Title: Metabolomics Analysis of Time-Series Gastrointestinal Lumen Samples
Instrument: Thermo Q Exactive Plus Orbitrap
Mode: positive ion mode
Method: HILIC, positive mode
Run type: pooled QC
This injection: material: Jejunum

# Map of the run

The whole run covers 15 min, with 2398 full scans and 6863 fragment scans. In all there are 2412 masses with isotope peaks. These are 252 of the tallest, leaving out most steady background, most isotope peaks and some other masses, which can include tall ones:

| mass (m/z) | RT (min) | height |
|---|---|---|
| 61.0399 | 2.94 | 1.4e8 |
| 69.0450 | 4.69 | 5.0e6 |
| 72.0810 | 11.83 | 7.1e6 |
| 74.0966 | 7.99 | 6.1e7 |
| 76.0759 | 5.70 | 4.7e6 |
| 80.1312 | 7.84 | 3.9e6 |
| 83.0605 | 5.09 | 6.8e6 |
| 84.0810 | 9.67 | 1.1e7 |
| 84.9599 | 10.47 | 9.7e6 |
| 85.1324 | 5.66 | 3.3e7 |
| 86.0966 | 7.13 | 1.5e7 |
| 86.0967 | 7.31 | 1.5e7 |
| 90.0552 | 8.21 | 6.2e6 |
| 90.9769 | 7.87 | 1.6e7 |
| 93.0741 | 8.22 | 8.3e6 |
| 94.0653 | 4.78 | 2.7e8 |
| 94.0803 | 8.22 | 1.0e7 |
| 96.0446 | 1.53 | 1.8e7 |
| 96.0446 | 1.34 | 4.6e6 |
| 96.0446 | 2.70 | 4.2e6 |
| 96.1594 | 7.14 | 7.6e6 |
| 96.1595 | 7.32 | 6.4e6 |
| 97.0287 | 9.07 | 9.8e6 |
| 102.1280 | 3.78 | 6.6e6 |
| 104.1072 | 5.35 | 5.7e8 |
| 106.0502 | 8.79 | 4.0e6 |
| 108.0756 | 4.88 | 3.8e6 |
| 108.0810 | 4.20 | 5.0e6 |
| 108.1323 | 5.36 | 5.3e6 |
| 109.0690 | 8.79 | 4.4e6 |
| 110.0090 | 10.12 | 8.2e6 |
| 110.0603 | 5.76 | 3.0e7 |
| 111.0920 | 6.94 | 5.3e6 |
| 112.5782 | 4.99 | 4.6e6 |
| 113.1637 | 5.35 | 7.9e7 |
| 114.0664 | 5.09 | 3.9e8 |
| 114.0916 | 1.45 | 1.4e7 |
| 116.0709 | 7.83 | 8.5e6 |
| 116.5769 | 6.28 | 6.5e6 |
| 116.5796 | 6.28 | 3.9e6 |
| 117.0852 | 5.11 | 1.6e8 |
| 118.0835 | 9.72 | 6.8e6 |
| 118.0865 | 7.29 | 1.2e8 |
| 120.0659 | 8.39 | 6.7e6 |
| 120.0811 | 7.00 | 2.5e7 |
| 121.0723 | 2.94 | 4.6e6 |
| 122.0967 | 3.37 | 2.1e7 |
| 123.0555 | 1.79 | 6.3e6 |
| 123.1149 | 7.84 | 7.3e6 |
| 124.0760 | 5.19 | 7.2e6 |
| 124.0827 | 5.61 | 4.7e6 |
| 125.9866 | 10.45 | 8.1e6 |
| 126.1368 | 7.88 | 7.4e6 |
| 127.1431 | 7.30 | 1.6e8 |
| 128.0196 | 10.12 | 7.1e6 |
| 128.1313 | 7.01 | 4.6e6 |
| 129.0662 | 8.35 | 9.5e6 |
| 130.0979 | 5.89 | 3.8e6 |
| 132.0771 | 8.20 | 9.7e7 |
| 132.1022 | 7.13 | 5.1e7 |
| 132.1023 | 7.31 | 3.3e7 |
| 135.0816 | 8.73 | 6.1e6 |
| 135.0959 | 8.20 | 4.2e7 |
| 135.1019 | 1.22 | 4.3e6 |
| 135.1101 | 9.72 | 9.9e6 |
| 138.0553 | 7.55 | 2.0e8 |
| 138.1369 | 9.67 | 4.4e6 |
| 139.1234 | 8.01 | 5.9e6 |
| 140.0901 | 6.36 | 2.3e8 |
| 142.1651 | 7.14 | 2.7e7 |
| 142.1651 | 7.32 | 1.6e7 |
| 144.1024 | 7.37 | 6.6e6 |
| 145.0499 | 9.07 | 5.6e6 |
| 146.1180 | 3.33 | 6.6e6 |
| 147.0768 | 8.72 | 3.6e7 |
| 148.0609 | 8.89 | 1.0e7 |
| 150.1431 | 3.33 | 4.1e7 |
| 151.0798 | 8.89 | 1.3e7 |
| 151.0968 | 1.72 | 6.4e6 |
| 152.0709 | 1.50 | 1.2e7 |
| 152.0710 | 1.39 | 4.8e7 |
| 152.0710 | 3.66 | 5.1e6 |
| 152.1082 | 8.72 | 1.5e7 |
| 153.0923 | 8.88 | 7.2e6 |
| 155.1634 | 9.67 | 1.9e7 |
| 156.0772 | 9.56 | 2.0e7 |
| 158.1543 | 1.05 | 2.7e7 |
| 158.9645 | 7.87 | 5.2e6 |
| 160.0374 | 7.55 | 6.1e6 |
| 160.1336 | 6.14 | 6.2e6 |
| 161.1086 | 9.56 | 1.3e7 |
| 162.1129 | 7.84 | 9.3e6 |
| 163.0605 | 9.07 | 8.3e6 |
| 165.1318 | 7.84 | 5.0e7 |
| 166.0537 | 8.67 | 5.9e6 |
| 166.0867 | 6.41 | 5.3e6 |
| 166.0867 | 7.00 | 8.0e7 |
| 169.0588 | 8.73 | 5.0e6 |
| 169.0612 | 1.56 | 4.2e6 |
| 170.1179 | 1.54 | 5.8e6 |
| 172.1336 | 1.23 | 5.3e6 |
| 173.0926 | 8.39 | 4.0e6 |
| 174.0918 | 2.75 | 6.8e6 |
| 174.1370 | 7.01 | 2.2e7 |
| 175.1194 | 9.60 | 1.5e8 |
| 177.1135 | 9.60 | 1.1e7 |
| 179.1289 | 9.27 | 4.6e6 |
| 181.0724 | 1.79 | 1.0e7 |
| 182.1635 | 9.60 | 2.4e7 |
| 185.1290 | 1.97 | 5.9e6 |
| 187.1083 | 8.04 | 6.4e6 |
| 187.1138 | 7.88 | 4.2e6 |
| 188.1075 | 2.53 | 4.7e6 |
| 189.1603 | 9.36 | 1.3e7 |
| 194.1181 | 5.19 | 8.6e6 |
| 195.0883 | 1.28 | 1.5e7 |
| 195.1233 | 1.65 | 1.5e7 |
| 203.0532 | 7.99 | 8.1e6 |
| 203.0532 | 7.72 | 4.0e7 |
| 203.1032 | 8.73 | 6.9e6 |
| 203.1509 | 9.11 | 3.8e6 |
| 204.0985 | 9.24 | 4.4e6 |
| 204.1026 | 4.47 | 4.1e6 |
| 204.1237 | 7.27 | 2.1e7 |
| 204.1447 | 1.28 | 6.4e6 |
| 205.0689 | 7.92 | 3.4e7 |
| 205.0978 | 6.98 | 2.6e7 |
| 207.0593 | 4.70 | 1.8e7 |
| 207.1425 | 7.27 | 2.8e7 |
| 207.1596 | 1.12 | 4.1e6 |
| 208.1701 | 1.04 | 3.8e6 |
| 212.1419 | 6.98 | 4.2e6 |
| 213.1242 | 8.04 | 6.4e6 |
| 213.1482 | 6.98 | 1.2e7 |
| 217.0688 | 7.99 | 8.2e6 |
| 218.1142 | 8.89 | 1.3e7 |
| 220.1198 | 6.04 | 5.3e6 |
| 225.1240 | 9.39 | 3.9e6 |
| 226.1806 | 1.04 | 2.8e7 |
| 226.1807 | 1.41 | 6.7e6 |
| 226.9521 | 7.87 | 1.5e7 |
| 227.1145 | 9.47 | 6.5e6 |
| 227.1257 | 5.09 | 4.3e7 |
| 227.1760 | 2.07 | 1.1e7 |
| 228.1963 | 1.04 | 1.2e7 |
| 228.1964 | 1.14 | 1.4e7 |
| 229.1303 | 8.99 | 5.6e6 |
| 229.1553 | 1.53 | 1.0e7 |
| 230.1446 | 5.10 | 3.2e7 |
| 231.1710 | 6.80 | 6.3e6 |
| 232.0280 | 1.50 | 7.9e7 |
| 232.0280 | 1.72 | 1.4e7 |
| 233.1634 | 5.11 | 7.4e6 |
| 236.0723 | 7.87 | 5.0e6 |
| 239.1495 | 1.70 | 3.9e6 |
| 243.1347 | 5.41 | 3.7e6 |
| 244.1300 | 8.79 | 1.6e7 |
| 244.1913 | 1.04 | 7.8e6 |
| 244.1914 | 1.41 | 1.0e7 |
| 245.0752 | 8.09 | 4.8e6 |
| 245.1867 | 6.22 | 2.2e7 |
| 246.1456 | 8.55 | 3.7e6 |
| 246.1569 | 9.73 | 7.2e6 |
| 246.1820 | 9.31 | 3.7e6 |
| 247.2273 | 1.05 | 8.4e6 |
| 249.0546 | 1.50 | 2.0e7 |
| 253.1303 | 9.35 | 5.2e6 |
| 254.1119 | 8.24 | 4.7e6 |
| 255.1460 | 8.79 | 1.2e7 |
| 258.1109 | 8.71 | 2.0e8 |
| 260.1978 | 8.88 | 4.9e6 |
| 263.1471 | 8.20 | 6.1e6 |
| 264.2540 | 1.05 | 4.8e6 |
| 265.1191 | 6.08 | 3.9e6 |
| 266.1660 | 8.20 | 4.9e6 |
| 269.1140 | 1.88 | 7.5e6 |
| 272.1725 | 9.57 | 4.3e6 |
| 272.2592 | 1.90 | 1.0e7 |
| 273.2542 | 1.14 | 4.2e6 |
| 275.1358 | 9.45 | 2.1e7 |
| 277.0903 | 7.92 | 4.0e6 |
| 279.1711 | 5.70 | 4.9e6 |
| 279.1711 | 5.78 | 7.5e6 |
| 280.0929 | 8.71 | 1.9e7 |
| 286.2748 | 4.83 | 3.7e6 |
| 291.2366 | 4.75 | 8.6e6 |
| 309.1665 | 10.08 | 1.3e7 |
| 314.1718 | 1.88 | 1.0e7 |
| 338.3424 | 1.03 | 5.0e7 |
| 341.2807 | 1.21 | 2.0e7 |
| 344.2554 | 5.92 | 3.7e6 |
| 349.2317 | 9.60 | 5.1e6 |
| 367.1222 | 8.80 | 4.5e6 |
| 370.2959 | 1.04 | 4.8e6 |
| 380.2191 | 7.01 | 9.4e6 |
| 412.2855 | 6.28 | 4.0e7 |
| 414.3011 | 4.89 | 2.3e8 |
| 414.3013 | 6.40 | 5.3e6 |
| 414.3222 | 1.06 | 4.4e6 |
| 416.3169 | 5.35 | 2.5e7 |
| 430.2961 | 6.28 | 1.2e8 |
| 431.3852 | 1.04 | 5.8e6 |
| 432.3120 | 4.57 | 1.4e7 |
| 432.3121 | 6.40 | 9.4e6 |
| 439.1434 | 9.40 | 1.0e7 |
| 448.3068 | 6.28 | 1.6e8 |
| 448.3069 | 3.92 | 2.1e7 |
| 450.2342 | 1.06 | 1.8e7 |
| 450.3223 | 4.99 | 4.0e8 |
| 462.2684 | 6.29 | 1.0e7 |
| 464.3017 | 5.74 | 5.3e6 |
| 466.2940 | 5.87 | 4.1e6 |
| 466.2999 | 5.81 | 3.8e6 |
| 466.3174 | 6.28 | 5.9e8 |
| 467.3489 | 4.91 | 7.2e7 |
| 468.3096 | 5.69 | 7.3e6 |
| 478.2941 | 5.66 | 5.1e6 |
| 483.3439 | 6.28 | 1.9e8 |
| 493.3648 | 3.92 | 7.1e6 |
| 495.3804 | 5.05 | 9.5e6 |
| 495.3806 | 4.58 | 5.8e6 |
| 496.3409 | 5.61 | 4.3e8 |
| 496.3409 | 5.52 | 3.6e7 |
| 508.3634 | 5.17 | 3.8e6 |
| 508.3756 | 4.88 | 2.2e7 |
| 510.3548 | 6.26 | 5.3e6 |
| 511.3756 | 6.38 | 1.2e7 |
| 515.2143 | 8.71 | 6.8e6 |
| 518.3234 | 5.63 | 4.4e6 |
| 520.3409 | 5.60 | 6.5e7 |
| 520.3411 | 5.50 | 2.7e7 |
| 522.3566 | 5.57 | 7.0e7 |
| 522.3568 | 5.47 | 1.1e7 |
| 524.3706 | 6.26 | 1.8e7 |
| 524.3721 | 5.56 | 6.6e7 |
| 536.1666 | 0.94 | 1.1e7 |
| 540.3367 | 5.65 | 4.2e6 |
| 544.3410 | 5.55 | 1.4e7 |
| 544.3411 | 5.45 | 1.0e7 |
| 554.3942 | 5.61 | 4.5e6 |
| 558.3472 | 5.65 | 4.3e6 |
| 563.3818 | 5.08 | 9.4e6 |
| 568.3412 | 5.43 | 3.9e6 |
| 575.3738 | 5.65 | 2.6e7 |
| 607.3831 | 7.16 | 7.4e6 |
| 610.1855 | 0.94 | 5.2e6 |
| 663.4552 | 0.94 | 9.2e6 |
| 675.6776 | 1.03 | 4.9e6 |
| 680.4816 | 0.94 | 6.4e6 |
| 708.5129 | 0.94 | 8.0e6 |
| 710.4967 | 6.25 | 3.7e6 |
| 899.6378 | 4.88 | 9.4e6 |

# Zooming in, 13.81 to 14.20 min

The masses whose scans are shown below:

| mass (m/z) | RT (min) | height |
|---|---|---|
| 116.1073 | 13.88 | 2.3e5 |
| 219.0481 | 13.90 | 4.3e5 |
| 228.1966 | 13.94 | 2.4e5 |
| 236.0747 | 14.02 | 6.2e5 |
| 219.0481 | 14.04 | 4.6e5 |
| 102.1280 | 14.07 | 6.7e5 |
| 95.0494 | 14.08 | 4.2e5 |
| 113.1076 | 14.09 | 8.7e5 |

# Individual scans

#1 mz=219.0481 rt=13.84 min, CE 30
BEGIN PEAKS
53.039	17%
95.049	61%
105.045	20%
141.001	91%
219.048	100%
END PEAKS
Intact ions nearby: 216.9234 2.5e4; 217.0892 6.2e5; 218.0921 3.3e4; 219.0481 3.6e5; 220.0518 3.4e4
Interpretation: Ion C12H11O2S+, likely [M+H]+ of C12H10O2S; structure open. Estimated probability 1.00.
Ranked candidates for C12H10O2S [M+H]+: Diphenylsulfone, O=S(=O)(c1ccccc1)c1ccccc1, p=0.47; none of these, p=0.53

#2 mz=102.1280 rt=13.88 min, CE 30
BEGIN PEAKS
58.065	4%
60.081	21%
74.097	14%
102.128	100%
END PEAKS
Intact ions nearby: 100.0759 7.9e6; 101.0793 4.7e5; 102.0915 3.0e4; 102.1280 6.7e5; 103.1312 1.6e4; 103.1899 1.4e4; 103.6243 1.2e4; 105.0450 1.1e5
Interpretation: The ion is C6H16N+. Estimated probability 1.00.

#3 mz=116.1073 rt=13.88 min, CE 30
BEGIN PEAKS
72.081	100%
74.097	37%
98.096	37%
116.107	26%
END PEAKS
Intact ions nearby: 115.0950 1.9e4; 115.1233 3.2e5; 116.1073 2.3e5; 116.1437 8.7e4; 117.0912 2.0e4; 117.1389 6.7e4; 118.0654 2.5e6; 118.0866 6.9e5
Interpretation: The ion is C6H14NO+. Estimated probability 1.00.

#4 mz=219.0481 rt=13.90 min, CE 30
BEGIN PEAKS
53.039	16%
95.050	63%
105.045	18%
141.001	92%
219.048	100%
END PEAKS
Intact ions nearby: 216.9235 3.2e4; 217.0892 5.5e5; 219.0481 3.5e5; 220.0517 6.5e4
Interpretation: Ion C12H11O2S+, likely [M+H]+ of C12H10O2S; structure open. Estimated probability 1.00.
Ranked candidates for C12H10O2S [M+H]+: Diphenylsulfone, O=S(=O)(c1ccccc1)c1ccccc1, p=0.47; none of these, p=0.53

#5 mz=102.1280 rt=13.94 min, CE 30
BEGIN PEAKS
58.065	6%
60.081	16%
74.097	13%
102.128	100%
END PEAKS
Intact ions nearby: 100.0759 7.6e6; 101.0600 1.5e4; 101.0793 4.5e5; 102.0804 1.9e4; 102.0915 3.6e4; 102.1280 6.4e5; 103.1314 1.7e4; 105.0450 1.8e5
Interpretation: The ion is C6H16N+. Estimated probability 1.00.

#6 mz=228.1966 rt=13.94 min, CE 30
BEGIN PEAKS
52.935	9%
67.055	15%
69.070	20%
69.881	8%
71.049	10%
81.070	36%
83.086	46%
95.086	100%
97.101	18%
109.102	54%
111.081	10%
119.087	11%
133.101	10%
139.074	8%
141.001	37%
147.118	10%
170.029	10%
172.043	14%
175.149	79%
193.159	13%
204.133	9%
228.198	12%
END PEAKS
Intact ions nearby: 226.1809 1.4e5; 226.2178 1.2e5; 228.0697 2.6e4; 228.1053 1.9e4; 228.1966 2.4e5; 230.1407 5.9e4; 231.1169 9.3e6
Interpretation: The ion is C13H26NO2+. Estimated probability 1.00.

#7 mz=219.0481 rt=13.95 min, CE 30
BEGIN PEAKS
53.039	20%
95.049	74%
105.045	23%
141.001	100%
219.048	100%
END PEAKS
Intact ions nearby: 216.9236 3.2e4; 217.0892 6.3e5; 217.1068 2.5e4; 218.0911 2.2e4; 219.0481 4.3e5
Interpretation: Ion C12H11O2S+, likely [M+H]+ of C12H10O2S; structure open. Estimated probability 1.00. Likely class: Benzene and substituted derivatives.
Ranked candidates for C12H10O2S [M+H]+: Diphenylsulfone, O=S(=O)(c1ccccc1)c1ccccc1, p=0.47; none of these, p=0.53

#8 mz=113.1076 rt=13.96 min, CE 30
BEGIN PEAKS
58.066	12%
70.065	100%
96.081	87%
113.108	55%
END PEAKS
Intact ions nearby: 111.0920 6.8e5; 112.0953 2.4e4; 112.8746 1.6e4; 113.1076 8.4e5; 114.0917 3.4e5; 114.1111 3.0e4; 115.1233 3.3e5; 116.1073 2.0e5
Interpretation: Ion C6H13N2+, likely [M+H]+ of C6H12N2; structure open. Estimated probability 0.96.

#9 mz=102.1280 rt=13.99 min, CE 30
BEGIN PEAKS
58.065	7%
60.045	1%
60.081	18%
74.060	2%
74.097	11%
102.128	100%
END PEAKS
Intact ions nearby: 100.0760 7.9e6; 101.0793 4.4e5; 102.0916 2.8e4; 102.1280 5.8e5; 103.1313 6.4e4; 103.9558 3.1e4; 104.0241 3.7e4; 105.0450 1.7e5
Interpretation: The ion is C6H16N+. Estimated probability 1.00.

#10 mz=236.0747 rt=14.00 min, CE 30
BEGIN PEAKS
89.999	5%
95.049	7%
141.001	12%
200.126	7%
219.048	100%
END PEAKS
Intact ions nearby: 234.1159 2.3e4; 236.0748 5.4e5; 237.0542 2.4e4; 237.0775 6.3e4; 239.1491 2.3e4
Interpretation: Diphenylsulfone, O=S(=O)(c1ccccc1)c1ccccc1; C12H10O2S, [M+NH4]+. No standard was run. Estimated probability 0.95.
Ranked candidates for C12H10O2S [M+NH4]+: Diphenylsulfone, O=S(=O)(c1ccccc1)c1ccccc1, p=0.95; none of these, p=0.05

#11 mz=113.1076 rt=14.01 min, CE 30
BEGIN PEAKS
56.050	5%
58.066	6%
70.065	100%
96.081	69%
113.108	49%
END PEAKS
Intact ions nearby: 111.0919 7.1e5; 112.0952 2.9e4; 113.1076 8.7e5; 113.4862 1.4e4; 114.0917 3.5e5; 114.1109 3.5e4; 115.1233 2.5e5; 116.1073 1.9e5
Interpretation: Ion C6H13N2+, likely [M+H]+ of C6H12N2; structure open. Estimated probability 0.96.

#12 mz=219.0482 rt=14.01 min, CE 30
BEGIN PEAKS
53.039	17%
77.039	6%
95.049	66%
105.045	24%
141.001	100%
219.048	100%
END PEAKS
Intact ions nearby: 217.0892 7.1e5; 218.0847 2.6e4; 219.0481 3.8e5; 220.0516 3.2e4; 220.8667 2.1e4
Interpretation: The ion is C12H11O2S+. Estimated probability 1.00.

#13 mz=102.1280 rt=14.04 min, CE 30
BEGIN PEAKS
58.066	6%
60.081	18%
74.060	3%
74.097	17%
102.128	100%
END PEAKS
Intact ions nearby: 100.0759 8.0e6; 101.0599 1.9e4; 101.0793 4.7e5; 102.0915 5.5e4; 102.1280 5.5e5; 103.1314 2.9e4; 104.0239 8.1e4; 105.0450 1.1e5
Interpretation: The ion is C6H16N+. Estimated probability 1.00.

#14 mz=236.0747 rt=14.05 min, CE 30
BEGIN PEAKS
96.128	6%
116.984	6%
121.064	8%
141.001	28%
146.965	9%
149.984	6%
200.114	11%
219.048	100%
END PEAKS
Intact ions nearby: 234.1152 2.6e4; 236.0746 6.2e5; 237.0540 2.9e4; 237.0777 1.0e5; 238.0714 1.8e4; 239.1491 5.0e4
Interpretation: The ion is C12H14NO2S+. Estimated probability 1.00.

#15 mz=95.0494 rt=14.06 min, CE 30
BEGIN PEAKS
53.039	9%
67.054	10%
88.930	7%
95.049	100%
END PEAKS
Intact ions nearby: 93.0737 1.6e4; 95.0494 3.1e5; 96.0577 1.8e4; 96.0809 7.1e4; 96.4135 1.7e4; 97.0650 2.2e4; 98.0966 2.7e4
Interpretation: The ion is C6H7O+. Estimated probability 0.97.
Ranked candidates: 2-ethynylbut-3-enal, C#CC(C=C)C=O as [M+H]+, p=0.19; 5-Methylfurfuryl alcohol, Cc1ccc(CO)o1 as [M+H-H2O]+, p=0.05; 3-methylpenta-1,2,4-trien-1-one, C=CC(C)=C=C=O as [M+H]+, p=0.04; none of these, p=0.72

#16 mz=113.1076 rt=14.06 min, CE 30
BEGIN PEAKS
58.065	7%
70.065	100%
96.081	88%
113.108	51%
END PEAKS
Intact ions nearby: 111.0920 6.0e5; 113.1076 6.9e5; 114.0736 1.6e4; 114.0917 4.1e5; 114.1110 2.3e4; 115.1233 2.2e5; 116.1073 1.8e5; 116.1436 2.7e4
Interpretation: Ion C6H13N2+, likely [M+H]+ of C6H12N2; structure open. Estimated probability 0.96.

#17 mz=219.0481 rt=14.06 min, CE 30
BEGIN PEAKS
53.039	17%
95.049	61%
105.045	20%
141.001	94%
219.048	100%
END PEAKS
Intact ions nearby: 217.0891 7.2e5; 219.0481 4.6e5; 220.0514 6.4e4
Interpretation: Ion C12H11O2S+, likely [M+H]+ of C12H10O2S; structure open. Estimated probability 1.00.
Ranked candidates for C12H10O2S [M+H]+: Diphenylsulfone, O=S(=O)(c1ccccc1)c1ccccc1, p=0.47; none of these, p=0.53

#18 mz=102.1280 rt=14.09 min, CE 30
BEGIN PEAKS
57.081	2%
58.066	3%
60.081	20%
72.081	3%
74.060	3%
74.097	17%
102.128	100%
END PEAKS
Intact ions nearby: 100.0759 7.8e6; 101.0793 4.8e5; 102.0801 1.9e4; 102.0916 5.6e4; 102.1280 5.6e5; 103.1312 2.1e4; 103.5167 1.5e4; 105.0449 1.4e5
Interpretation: The ion is C6H16N+. Estimated probability 1.00.

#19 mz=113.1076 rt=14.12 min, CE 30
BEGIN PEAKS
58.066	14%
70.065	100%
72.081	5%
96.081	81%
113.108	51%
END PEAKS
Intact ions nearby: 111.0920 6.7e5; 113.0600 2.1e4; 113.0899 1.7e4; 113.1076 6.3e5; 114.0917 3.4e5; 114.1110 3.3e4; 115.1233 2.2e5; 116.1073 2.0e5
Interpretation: The ion is C6H13N2+. Estimated probability 1.00.

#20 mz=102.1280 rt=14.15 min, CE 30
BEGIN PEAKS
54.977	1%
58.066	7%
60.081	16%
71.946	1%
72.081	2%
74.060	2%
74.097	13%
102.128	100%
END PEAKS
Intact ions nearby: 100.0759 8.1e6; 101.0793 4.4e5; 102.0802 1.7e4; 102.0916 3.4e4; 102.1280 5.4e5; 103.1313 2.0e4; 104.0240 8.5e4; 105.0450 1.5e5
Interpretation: The ion is C6H16N+. Estimated probability 1.00.

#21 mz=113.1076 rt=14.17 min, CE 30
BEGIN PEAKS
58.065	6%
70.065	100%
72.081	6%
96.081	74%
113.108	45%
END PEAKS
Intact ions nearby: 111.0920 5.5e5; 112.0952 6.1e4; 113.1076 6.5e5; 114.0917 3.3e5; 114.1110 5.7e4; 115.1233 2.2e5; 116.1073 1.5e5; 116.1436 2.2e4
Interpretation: Ion C6H13N2+, likely [M+H]+ of C6H12N2; structure open. Estimated probability 0.96.

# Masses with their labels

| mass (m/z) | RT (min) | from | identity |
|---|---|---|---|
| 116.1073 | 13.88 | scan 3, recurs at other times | C6H14NO+ (perhaps background, or a peak's tail) |
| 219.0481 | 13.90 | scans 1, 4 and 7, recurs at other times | probably C12H10O2S [M+H]+ (perhaps background, or a peak's tail) |
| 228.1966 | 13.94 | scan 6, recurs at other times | C13H26NO2+ (perhaps background, or a peak's tail) |
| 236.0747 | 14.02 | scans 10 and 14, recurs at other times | Diphenylsulfone, C12H10O2S [M+NH4]+, usually a lab contaminant (perhaps background, or a peak's tail) |
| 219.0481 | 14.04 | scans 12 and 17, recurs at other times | probably C12H10O2S [M+H]+ (perhaps background, or a peak's tail) |
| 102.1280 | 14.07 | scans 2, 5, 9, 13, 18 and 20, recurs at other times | C6H16N+ (perhaps background, or a peak's tail) |
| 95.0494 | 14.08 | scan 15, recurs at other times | C6H7O+ (perhaps background, or a peak's tail) |
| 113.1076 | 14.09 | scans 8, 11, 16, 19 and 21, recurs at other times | probably C6H12N2 [M+H]+ (perhaps background, or a peak's tail) |